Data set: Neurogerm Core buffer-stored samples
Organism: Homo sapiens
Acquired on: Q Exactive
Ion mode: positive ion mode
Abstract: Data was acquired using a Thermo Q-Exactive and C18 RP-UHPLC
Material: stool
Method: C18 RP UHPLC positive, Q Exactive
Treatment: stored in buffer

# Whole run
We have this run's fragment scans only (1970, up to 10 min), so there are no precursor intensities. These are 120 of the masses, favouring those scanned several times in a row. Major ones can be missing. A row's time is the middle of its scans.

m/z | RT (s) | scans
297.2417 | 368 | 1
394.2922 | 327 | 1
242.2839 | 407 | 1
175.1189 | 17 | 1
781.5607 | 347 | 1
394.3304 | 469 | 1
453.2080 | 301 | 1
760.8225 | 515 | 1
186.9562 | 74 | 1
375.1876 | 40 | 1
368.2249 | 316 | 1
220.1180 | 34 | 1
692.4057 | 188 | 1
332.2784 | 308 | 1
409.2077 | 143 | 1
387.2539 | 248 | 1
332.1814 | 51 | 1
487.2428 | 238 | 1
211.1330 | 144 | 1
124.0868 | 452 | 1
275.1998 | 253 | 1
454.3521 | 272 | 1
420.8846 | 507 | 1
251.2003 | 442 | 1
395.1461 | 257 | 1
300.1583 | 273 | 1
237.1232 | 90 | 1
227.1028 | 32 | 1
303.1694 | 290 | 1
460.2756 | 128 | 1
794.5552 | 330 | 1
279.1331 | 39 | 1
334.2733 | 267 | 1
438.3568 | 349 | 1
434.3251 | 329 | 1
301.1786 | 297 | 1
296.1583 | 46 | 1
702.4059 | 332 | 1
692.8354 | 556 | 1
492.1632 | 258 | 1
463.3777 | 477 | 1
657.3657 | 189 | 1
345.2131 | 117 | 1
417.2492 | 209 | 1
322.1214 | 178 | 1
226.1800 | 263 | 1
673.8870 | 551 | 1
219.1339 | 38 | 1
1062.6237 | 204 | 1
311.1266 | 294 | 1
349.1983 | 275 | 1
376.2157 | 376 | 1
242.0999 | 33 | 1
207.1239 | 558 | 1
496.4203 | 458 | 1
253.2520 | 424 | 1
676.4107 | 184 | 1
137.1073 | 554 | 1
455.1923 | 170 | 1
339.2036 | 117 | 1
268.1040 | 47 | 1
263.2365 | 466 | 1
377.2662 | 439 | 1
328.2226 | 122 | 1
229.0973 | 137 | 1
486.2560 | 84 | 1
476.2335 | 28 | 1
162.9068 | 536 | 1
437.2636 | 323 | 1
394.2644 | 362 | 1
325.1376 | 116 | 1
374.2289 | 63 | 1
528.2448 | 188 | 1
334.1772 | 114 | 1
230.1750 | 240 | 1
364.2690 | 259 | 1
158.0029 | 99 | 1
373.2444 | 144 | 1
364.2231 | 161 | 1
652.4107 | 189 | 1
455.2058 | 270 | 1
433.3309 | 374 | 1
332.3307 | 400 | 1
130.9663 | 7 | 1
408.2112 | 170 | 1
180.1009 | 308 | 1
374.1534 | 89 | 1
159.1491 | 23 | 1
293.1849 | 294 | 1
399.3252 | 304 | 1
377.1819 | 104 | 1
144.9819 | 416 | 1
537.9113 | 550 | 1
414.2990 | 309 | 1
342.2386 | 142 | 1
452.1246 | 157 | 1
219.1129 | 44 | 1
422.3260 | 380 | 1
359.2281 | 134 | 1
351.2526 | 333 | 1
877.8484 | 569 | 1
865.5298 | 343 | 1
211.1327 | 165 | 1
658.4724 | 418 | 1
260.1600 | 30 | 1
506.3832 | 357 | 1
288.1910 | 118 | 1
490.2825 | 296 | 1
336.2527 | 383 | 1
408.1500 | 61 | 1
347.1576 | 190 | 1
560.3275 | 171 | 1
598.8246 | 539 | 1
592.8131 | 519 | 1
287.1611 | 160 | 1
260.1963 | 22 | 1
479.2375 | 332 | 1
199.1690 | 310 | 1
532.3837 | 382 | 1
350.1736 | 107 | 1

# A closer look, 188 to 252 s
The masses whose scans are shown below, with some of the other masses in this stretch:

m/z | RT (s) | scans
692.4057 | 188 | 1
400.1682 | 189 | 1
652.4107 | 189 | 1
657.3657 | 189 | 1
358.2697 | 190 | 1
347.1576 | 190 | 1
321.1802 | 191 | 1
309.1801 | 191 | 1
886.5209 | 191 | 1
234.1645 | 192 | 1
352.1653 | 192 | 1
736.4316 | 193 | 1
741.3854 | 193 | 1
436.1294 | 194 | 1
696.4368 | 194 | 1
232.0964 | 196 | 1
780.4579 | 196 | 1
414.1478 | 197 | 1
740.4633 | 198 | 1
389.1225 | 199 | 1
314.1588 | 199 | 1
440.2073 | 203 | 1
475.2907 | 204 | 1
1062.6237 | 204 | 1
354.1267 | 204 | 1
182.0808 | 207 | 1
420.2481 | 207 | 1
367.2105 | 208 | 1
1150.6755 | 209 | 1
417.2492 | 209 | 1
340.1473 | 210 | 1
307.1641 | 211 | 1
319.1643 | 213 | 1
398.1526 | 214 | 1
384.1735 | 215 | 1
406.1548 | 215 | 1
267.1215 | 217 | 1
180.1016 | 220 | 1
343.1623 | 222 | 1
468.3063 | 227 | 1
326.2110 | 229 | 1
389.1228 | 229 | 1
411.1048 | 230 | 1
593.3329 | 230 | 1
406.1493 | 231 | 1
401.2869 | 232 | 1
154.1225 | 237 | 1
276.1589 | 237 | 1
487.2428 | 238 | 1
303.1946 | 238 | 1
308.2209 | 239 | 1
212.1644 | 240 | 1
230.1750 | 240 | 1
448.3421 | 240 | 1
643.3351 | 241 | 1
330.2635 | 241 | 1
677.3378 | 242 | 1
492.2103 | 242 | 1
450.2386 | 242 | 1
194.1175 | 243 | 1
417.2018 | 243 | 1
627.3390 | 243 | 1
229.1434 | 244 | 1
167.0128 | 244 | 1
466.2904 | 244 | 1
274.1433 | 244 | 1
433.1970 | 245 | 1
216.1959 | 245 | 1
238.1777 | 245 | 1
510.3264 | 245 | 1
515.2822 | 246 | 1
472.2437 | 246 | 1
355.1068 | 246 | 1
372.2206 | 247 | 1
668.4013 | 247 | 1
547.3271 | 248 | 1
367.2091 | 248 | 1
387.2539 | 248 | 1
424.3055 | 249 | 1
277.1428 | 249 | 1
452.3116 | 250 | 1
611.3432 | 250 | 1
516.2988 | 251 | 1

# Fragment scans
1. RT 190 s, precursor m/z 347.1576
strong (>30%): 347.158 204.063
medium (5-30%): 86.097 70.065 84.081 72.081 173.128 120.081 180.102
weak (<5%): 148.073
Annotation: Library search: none. Candidate ion formulas, none certain: C16H24N2NaO5+, score 0.14. Fragments with one fitting formula: 120.081 C8H10N+, 86.097 C5H12N+, 84.081 C5H10N+, 72.081 C4H10N+, 70.065 C4H8N+. Possible markers: 120.081 (phenylalanine immonium), 86.097 (leucine or isoleucine immonium), 84.081 (lysine or pipecolate immonium).

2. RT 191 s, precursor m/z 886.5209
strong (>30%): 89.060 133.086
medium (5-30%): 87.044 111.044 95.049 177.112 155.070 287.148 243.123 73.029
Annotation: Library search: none. Formula: undetermined. Fragments with one fitting formula: 133.086 C6H13O3+, 111.044 C6H7O2+, 95.049 C6H7O+, 89.060 C4H9O2+, 87.044 C4H7O2+, 73.029 C3H5O2+. Possible markers: 133.086 (polyethylene glycol unit), 89.060 (polyethylene glycol unit).

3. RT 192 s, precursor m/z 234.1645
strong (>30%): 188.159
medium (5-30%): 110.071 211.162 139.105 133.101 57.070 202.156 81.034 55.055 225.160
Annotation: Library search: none. Formula: undetermined. Precursor loses CH2O2 to 188.159. Fragments with one fitting formula: 57.070 C4H9+, 55.055 C4H7+.

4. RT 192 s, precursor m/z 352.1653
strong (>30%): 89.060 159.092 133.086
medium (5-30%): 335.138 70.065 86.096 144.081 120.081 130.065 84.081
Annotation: [M+H]+ of C20H21N3O3; a weak lead is Trp-Phe, NC(Cc1c[nH]c2ccccc12)C(=O)NC(Cc1ccccc1)C(=O)O or something close to it.
Assigned peaks: m/z 70.065 C4H8N+ | m/z 84.081 C5H10N+ | m/z 86.096 C5H12N+ | m/z 120.081 C8H10N+ | m/z 130.065 C9H8N+ | m/z 144.081 C10H10N+ | m/z 159.092 C10H11N2+ (loss of C10H11NO3) | m/z 335.138 C20H19N2O3+ (loss of NH3)

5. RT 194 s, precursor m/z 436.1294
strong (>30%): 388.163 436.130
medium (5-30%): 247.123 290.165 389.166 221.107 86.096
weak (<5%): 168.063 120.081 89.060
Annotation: Ion C21H23N3NaO4S+, likely [M+Na]+ of C21H23N3O4S; structure open. This ion alone may not settle the call.
Assigned peaks: m/z 86.096 C5H12N+ | m/z 168.063 C6H11NNaO3+ | m/z 290.165 C19H20N3+ (loss of C2H3NaO4S) | m/z 388.163 C21H23N3NaO3+ (loss of OS) | m/z 436.130 precursor

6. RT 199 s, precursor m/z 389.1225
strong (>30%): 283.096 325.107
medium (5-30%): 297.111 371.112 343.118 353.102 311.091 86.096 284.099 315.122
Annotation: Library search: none. Formula: undetermined. Precursor loses H2O to 371.112, 2 H2O to 353.102, CH2O2 to 343.118, CH2O2 + H2O to 325.107. Fragments with one fitting formula: 86.096 C5H12N+.

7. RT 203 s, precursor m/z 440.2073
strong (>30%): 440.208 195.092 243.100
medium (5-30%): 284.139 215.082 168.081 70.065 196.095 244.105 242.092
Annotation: Tentatively N#Cc1ccc2[nH]cc(C=CCCN3CCN(c4ccc5oc(C(N)=O)cc5c4)CC3)c2c1 (C26H25N5O2, [M+H]+).
Candidates, with the chance of each: N#Cc1ccc2[nH]cc(C=CCCN3CCN(c4ccc5oc(C(N)=O)cc5c4)CC3)c2c1 as [M+H]+, p=0.67 | N#Cc1ccc2[nH]cc(C(O)CCCN3CCN(c4ccc5oc(C(N)=O)cc5c4)CC3)c2c1 as [M+H-H2O]+, p=0.06 | not listed, p=0.27
Assigned peaks: m/z 70.065 C4H8N+ | m/z 168.081 C12H10N+ | m/z 195.092 C13H11N2+ | m/z 215.082 C12H11N2O2+ | m/z 242.092 C13H12N3O2+ (loss of C13H14N2) | m/z 243.100 C13H13N3O2+• | m/z 284.139 C16H18N3O2+ (loss of C10H8N2) | m/z 440.208 precursor

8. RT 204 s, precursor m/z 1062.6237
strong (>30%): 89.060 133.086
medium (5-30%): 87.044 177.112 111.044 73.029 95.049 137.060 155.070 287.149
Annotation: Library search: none. Formula: undetermined. Fragments with one fitting formula: 155.070 C8H11O3+, 133.086 C6H13O3+, 111.044 C6H7O2+, 95.049 C6H7O+, 89.060 C4H9O2+, 87.044 C4H7O2+, 73.029 C3H5O2+. Possible markers: 133.086 (polyethylene glycol unit), 89.060 (polyethylene glycol unit).

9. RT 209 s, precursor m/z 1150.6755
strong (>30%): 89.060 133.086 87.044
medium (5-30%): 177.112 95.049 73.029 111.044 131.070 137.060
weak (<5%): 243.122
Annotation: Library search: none. Formula: undetermined. Fragments with one fitting formula: 133.086 C6H13O3+, 111.044 C6H7O2+, 95.049 C6H7O+, 89.060 C4H9O2+, 87.044 C4H7O2+, 73.029 C3H5O2+. Possible markers: 133.086 (polyethylene glycol unit), 89.060 (polyethylene glycol unit).

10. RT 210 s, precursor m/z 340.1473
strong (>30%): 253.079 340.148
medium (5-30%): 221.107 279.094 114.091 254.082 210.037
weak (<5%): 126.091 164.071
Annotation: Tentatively Quetiapine Hydroxy Impurity, OCCN1CCN(C2=Nc3ccccc3Sc3ccccc32)CC1 (C19H21N3OS, [M+H]+).
Candidates for C19H21N3OS [M+H]+, with the chance of each: Quetiapine Hydroxy Impurity, OCCN1CCN(C2=Nc3ccccc3Sc3ccccc32)CC1, p=0.70 | [CH2-][S+]1C2=C(C=C=C2)C(N2CCN(CCO)CC2)=Nc2ccccc21 (in silico), p=0.03 | not listed, p=0.27
Assigned peaks: m/z 114.091 C6H12NO+ | m/z 210.037 C13H8NS+ (loss of C6H14N2O) | m/z 221.107 C15H13N2+ (loss of C4H9NOS) | m/z 253.079 C15H13N2S+ (loss of C4H9NO) | m/z 279.094 C17H15N2S+ (loss of C2H7NO) | m/z 340.148 precursor

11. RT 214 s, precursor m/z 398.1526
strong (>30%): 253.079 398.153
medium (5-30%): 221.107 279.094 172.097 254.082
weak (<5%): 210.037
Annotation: Likely O=C(O)COCCN1CCN(C2=Nc3ccccc3Sc3ccccc32)CC1 (C21H23N3O3S, [M+H]+). Class: Benzothiazepines.
Candidates for C21H23N3O3S [M+H]+, with the chance of each: O=C(O)COCCN1CCN(C2=Nc3ccccc3Sc3ccccc32)CC1, p=0.75 | not listed, p=0.25
Assigned peaks: m/z 172.097 C8H14NO3+ | m/z 210.037 C13H8NS+ (loss of C8H16N2O3) | m/z 221.107 C15H13N2+ (loss of C6H11NO3S) | m/z 253.079 C15H13N2S+ (loss of C6H11NO3) | m/z 279.094 C17H15N2S+ (loss of C4H9NO3) | m/z 398.153 precursor

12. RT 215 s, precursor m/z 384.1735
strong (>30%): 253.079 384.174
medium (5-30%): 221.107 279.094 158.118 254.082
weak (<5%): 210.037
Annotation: C21H25N3O2S, seen as [M+H]+. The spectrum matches Quetiapine, C(CN1CCN(C2=Nc3ccccc3Sc3ccccc32)CC1)OCCO (MSI level 2). A positional isomer or stereoisomer could give the same spectrum.
Assigned peaks: m/z 158.118 C8H16NO2+ | m/z 210.037 C13H8NS+ (loss of C8H18N2O2) | m/z 221.107 C15H13N2+ (loss of C6H13NO2S) | m/z 253.079 C15H13N2S+ (loss of C6H13NO2) | m/z 279.094 C17H15N2S+ (loss of C4H11NO2) | m/z 384.174 precursor

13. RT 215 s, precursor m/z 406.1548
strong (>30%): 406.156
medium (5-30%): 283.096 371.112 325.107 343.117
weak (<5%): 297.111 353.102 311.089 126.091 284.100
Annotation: Comes out with scan 12, and the two masses fit one molecule, C21H25N3O2S, as [M+H]+ there and [M+Na]+ here. That would make the ion C21H25N3NaO2S+.

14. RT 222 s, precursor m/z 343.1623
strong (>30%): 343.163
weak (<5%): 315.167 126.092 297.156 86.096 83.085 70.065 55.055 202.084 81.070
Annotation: Ion C17H24N2NaO4+, likely [M+Na]+ of C17H24N2O4; structure open. This ion alone may not settle the call.
Assigned peaks: m/z 55.055 C4H7+ | m/z 70.065 C4H8N+ | m/z 81.070 C6H9+ | m/z 83.085 C6H11+ | m/z 86.096 C5H12N+ | m/z 126.092 C7H12NO+ | m/z 202.084 C10H13NNaO2+ (loss of C7H11NO2) | m/z 297.156 C16H22N2NaO2+ (loss of CH2O2) | m/z 315.167 C16H24N2NaO3+ (loss of CO) | m/z 343.163 precursor

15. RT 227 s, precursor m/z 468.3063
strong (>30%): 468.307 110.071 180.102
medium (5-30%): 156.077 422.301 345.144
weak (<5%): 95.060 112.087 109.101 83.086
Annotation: Best ion formula, uncertain: C24H42N3O6+.
Assigned peaks: m/z 83.086 C6H11+ | m/z 95.060 C5H7N2+ | m/z 109.101 C8H13+ | m/z 110.071 C5H8N3+ | m/z 112.087 C5H10N3+ | m/z 156.077 C6H10N3O2+ | m/z 180.102 C10H14NO2+ | m/z 422.301 C23H40N3O4+ (loss of CH2O2) | m/z 468.307 precursor

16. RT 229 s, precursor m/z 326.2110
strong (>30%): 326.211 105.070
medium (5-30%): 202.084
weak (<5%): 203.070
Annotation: Best ion formula, uncertain: C21H28NO2+.
Assigned peaks: m/z 105.070 C8H9+ | m/z 326.211 precursor

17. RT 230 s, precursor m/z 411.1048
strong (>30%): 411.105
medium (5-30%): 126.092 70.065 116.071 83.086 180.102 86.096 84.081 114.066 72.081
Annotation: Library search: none. Formula: undetermined. Fragments with one fitting formula: 126.092 C7H12NO+, 116.071 C5H10NO2+, 114.066 C4H8N3O+, 86.096 C5H12N+, 84.081 C5H10N+, 83.086 C6H11+, 72.081 C4H10N+, 70.065 C4H8N+. Possible markers: 86.096 (leucine or isoleucine immonium), 84.081 (lysine or pipecolate immonium), 70.065 (proline immonium).

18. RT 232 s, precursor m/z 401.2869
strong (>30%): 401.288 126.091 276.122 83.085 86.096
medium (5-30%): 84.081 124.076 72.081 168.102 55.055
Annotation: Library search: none. Formula: undetermined. Fragments with one fitting formula: 126.091 C7H12NO+, 124.076 C7H10NO+, 86.096 C5H12N+, 84.081 C5H10N+, 83.085 C6H11+, 72.081 C4H10N+, 55.055 C4H7+. Possible markers: 86.096 (leucine or isoleucine immonium), 84.081 (lysine or pipecolate immonium).

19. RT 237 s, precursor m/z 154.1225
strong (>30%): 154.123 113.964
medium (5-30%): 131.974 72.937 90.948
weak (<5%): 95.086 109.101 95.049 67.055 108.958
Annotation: Ion formula C9H16NO+; adduct and structure open. Possibly formed in the source.

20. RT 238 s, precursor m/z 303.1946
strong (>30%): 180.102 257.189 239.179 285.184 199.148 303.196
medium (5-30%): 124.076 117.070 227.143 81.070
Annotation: Ion formula C19H27O3+; adduct and structure open.
Assigned peaks: m/z 81.070 C6H9+ | m/z 117.070 C9H9+ (loss of C10H18O3) | m/z 199.148 C15H19+ (loss of C4H8O3) | m/z 227.143 C16H19O+ (loss of C3H8O2) | m/z 239.179 C18H23+ (loss of CH2O2 + H2O) | m/z 257.189 C18H25O+ (loss of CH2O2) | m/z 285.184 C19H25O2+ (loss of H2O) | m/z 303.196 precursor

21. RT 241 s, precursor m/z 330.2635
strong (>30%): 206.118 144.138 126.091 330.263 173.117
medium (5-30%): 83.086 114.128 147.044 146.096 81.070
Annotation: Ion formula C18H36NO4+; adduct and structure open.
Assigned peaks: m/z 81.070 C6H9+ | m/z 83.086 C6H11+ | m/z 173.117 C9H17O3+ (loss of C9H19NO) | m/z 330.263 precursor

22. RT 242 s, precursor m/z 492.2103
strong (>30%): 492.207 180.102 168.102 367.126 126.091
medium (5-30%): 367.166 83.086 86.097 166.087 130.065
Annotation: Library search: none. Formula: undetermined. Fragments with one fitting formula: 130.065 C9H8N+, 126.091 C7H12NO+, 86.097 C5H12N+, 83.086 C6H11+. Possible markers: 130.065 (indole methylene), 86.097 (leucine or isoleucine immonium).

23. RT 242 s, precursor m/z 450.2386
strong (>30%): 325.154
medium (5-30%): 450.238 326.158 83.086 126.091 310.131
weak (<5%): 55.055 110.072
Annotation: Best ion formula, uncertain: C26H32N3O4+.
Assigned peaks: m/z 55.055 C4H7+ | m/z 83.086 C6H11+ | m/z 126.091 C7H12NO+ | m/z 325.154 C19H21N2O3+ (loss of C7H11NO) | m/z 450.238 precursor

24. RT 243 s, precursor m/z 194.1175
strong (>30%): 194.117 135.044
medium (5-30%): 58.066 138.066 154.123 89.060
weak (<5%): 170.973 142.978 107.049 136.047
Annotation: Tentatively (4-carboxyphenyl)methyl-trimethylazanium, C[N+](C)(C)Cc1ccc(C(=O)O)cc1 (C11H16NO2, [M]+).
Candidates for C11H16NO2 [M]+, with the chance of each: (4-carboxyphenyl)methyl-trimethylazanium, C[N+](C)(C)Cc1ccc(C(=O)O)cc1, p=0.53 | (3-carboxyphenyl)methyl-trimethylazanium, C[N+](C)(C)Cc1cccc(C(=O)O)c1, p=0.06 | not listed, p=0.41
Assigned peaks: m/z 58.066 C3H8N+ (loss of C8H8O2) | m/z 107.049 C7H7O+ (loss of C4H9NO) | m/z 135.044 C8H7O2+ (loss of C3H9N) | m/z 194.117 precursor

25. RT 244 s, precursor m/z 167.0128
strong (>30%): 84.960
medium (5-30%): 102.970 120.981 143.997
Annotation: Likely inorganic or metal-containing ion.

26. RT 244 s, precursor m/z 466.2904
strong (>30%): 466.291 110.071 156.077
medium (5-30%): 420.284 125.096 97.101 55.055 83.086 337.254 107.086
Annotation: Best ion formula, uncertain: C24H40N3O6+.
Assigned peaks: m/z 55.055 C4H7+ | m/z 83.086 C6H11+ | m/z 97.101 C7H13+ | m/z 107.086 C8H11+ | m/z 110.071 C5H8N3+ | m/z 125.096 C8H13O+ | m/z 156.077 C6H10N3O2+ | m/z 420.284 C23H38N3O4+ (loss of CH2O2) | m/z 466.291 precursor

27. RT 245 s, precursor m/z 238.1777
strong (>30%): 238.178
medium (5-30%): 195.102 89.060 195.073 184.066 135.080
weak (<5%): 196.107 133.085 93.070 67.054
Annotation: Ion formula C12H25NNaO2+; adduct and structure open. This ion alone may not settle the call.

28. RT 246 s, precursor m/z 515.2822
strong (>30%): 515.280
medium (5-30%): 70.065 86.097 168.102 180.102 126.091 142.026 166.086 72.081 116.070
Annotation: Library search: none. Formula: undetermined. Fragments with one fitting formula: 126.091 C7H12NO+, 116.070 C5H10NO2+, 86.097 C5H12N+, 72.081 C4H10N+, 70.065 C4H8N+. Possible markers: 86.097 (leucine or isoleucine immonium), 70.065 (proline immonium).

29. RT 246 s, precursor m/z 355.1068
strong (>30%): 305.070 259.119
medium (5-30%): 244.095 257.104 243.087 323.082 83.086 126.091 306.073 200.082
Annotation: Ion C14H19N4O5S+, likely [M+H]+ of C14H18N4O5S; structure open.
Assigned peaks: m/z 83.086 C6H11+ | m/z 126.091 C7H12NO+ | m/z 200.082 C11H10N3O+ (loss of C3H9NO4S) | m/z 243.087 C12H11N4O2+ | m/z 244.095 C12H12N4O2+• | m/z 257.104 C13H13N4O2+ | m/z 259.119 C13H15N4O2+ (loss of CH4O3S) | m/z 305.070 C13H13N4O3S+ | m/z 323.082 C13H15N4O4S+ (loss of CH4O)

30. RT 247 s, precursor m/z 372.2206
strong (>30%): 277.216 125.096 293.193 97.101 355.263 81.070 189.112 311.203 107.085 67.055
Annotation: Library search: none. Candidate ion formulas, none certain: C19H34NO4S+, score 0.65. Top candidate: [M+H]+ of C19H33NO4S. Assuming C19H34NO4S+: assigned ions: 311.203 C18H31O2S+, 293.193 C18H29OS+, 277.216 C18H29O2+, 189.112 C9H17O4+, 125.096 C8H13O+, 107.085 C8H11+, 97.101 C7H13+, 81.070 C6H9+, 67.055 C5H7+.

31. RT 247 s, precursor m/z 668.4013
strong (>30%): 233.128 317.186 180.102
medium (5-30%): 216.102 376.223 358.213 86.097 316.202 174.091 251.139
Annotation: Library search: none. Formula: undetermined. Fragments with one fitting formula: 86.097 C5H12N+.

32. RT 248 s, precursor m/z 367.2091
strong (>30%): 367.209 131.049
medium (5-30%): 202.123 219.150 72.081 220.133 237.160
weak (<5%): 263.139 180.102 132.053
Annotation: Ion C18H32NaO6+, likely [M+Na]+ of C18H32O6; structure open. This ion alone may not settle the call.
Assigned peaks: m/z 131.049 C9H7O+ | m/z 367.209 precursor

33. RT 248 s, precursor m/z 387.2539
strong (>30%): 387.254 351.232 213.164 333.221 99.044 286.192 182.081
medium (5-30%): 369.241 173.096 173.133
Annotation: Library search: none. Formula: undetermined. Precursor loses 2 H2O to 351.232. Fragments with one fitting formula: 173.133 C13H17+, 99.044 C5H7O2+.

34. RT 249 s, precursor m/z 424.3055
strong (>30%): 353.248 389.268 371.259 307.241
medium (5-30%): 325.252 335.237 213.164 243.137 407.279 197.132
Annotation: Ion formula C24H42NO5+; adduct and structure open.
Assigned peaks: m/z 197.132 C15H17+ | m/z 213.164 C16H21+ | m/z 307.241 C23H31+ | m/z 325.252 C23H33O+ | m/z 335.237 C24H31O+ | m/z 353.248 C24H33O2+ | m/z 371.259 C24H35O3+ (loss of 2 H2O + NH3) | m/z 389.268 C24H37O4+ (loss of H2O + NH3) | m/z 407.279 C24H39O5+ (loss of NH3)

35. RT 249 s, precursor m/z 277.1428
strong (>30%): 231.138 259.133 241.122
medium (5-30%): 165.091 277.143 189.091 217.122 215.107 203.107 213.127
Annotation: Ion C16H21O4+, likely [M+H]+ of C16H20O4; structure open.
Candidates, with the chance of each: CC1=C(C)C(=O)C(CCC2(C)CCC(=O)O2)=C(C)C1=O as [M+H]+, p=0.21 | CC(=CCC1=C(C)C(=O)C(C)=C(C)C1=O)CCC(=O)O as [M+H]+, p=0.16 | Tocopheronic acid, CC1=C(C)C(=O)C(CCC(C)(O)CCC(=O)O)=C(C)C1=O as [M+H-H2O]+, p=0.07 | not listed, p=0.56
Assigned peaks: m/z 165.091 C10H13O2+ (loss of C6H8O2) | m/z 189.091 C12H13O2+ (loss of C4H8O2) | m/z 203.107 C13H15O2+ (loss of C3H6O2) | m/z 213.127 C15H17O+ (loss of CH2O2 + H2O) | m/z 215.107 C14H15O2+ (loss of C2H6O2) | m/z 217.122 C14H17O2+ (loss of C2H4O2) | m/z 231.138 C15H19O2+ (loss of CH2O2) | m/z 241.122 C16H17O2+ (loss of 2 H2O) | m/z 259.133 C16H19O3+ (loss of H2O) | m/z 277.143 precursor

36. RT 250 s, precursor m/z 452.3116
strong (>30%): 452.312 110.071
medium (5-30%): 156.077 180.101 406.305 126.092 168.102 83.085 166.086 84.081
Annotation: Ion C24H42N3O5+, likely [M+H]+ of C24H41N3O5; structure open.
Candidates for C24H41N3O5 [M+H]+, with the chance of each: O=C(CCCCCCCC1OC1CCCCCCCCO)NC(Cc1cnc[nH]1)C(=O)O (in silico), p=0.08 | O=C(O)CCCCCCCCCCCCCCCCC(=O)NC(Cc1cnc[nH]1)C(=O)O (in silico), p=0.08 | not listed, p=0.84
Assigned peaks: m/z 83.085 C6H11+ | m/z 84.081 C5H10N+ | m/z 110.071 C5H8N3+ | m/z 126.092 C7H12NO+ | m/z 156.077 C6H10N3O2+ | m/z 166.086 C9H12NO2+ | m/z 168.102 C9H14NO2+ | m/z 180.101 C10H14NO2+ | m/z 406.305 C23H40N3O3+ (loss of CH2O2) | m/z 452.312 precursor

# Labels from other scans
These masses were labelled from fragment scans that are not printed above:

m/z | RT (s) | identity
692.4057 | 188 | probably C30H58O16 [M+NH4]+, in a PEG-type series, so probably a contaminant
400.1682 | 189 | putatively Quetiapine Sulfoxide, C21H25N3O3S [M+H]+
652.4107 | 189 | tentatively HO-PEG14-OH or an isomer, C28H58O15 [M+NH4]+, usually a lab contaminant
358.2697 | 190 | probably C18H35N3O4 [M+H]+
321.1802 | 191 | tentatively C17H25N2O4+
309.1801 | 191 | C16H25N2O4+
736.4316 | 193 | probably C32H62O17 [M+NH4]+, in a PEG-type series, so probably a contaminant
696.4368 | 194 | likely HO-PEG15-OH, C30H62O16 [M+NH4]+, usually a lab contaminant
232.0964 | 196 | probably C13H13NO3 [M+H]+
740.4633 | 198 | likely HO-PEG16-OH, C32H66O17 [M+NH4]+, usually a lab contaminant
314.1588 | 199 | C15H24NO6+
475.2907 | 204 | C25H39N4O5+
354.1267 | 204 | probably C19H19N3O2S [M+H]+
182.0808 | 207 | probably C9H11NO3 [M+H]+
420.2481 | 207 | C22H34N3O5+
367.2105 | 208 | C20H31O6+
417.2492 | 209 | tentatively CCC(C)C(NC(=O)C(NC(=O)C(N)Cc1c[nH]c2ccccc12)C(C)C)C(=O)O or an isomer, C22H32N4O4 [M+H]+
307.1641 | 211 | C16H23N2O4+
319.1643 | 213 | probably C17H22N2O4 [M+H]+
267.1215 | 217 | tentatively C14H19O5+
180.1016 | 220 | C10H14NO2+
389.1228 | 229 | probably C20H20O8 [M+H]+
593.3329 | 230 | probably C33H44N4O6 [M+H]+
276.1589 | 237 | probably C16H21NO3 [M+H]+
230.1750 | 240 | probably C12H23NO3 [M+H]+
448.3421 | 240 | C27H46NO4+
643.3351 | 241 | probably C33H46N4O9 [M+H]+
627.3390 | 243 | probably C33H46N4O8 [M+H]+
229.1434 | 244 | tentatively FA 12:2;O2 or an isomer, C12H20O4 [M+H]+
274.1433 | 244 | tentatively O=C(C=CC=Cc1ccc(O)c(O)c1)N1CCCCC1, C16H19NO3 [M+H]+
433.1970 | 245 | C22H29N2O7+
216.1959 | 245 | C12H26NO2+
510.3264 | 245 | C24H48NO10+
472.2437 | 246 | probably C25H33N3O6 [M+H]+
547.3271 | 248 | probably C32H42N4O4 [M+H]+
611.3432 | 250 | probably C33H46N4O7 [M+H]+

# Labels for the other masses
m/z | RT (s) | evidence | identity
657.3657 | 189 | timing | probably [M+Na]+ of the molecule that gives 652.4107 (tentatively HO-PEG14-OH or an isomer), usually a lab contaminant
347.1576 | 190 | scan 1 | unassigned
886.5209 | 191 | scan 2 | unassigned
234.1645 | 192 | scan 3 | unassigned
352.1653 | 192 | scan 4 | tentatively Trp-Phe or an isomer, C20H21N3O3 [M+H]+
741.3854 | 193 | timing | probably [M+Na]+ of the molecule that gives 736.4316 (C32H62O17), in a PEG-type series, so probably a contaminant
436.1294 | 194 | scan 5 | probably C21H23N3O4S [M+Na]+
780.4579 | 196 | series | likely an ethoxylated polymer, in a series 44.026 Da apart in neutral mass
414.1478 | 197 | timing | probably [M+H]+ of the molecule that gives 436.1294 (C21H23N3O4S)
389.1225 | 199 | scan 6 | unassigned
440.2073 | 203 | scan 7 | tentatively N#Cc1ccc2[nH]cc(C=CCCN3CCN(c4ccc5oc(C(N)=O)cc5c4)CC3)c2c1, C26H25N5O2 [M+H]+
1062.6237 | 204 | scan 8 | unassigned
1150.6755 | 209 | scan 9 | unassigned
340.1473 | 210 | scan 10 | tentatively Quetiapine Hydroxy Impurity, C19H21N3OS [M+H]+
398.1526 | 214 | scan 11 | likely O=C(O)COCCN1CCN(C2=Nc3ccccc3Sc3ccccc32)CC1, C21H23N3O3S [M+H]+
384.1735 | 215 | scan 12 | putatively Quetiapine, C21H25N3O2S [M+H]+
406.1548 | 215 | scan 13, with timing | probably [M+Na]+ of the molecule that gives 384.1735 (putatively Quetiapine)
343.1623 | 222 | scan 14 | probably C17H24N2O4 [M+Na]+
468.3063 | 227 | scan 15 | tentatively C24H42N3O6+
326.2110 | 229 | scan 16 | tentatively C21H28NO2+
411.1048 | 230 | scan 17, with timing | probably [M+Na]+ of the molecule that gives 389.1228 (C20H20O8)
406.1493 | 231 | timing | probably [M+NH4]+ of the molecule that gives 389.1228 (C20H20O8)
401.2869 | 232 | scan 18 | unassigned
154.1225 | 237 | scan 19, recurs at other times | probably C9H16NO+ (perhaps background, or a peak's tail)
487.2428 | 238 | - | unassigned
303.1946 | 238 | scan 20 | C19H27O3+
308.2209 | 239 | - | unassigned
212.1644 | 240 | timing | probably [M+H-H2O]+ of the molecule that gives 230.1750 (C12H23NO3)
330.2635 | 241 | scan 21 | C18H36NO4+
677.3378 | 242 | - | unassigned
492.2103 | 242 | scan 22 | unassigned
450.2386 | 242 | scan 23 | tentatively C26H32N3O4+
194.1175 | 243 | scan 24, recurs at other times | tentatively (4-carboxyphenyl)methyl-trimethylazanium, C11H16NO2 [M]+, usually a lab contaminant (perhaps background, or a peak's tail)
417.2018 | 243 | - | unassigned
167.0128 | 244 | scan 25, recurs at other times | probably an inorganic or metal-containing ion (perhaps background, or a peak's tail)
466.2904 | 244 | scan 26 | tentatively C24H40N3O6+
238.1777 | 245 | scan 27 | probably C12H25NNaO2+
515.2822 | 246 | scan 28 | unassigned
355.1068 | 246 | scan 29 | probably C14H18N4O5S [M+H]+
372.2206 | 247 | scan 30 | unassigned
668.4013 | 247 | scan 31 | unassigned
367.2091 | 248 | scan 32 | probably C18H32O6 [M+Na]+
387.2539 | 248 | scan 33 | unassigned
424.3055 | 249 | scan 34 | C24H42NO5+
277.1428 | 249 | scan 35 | probably C16H20O4 [M+H]+
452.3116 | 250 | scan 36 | probably C24H41N3O5 [M+H]+
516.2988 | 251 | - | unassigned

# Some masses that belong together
- At 189 s, 2 masses probably come from one molecule, tentatively HO-PEG14-OH or an isomer (C28H58O15), usually a lab contaminant: 652.4107 [M+NH4]+ and 657.3657 [M+Na]+.
- At 193 s, 2 masses probably come from one molecule, C32H62O17, in a PEG-type series, so probably a contaminant: 736.4316 [M+NH4]+ and 741.3854 [M+Na]+.
- At 194 s, 2 masses probably come from one molecule, C21H23N3O4S: 436.1294 [M+Na]+ and 414.1478 [M+H]+.
- At 215 s, 2 masses probably come from one molecule, putatively Quetiapine (C21H25N3O2S): 384.1735 [M+H]+ and 406.1548 [M+Na]+.
- At 229 s, 3 masses probably come from one molecule, C20H20O8: 389.1228 [M+H]+, 411.1048 [M+Na]+ and 406.1493 [M+NH4]+.
- At 240 s, 2 masses probably come from one molecule, C12H23NO3: 230.1750 [M+H]+ and 212.1644 [M+H-H2O]+.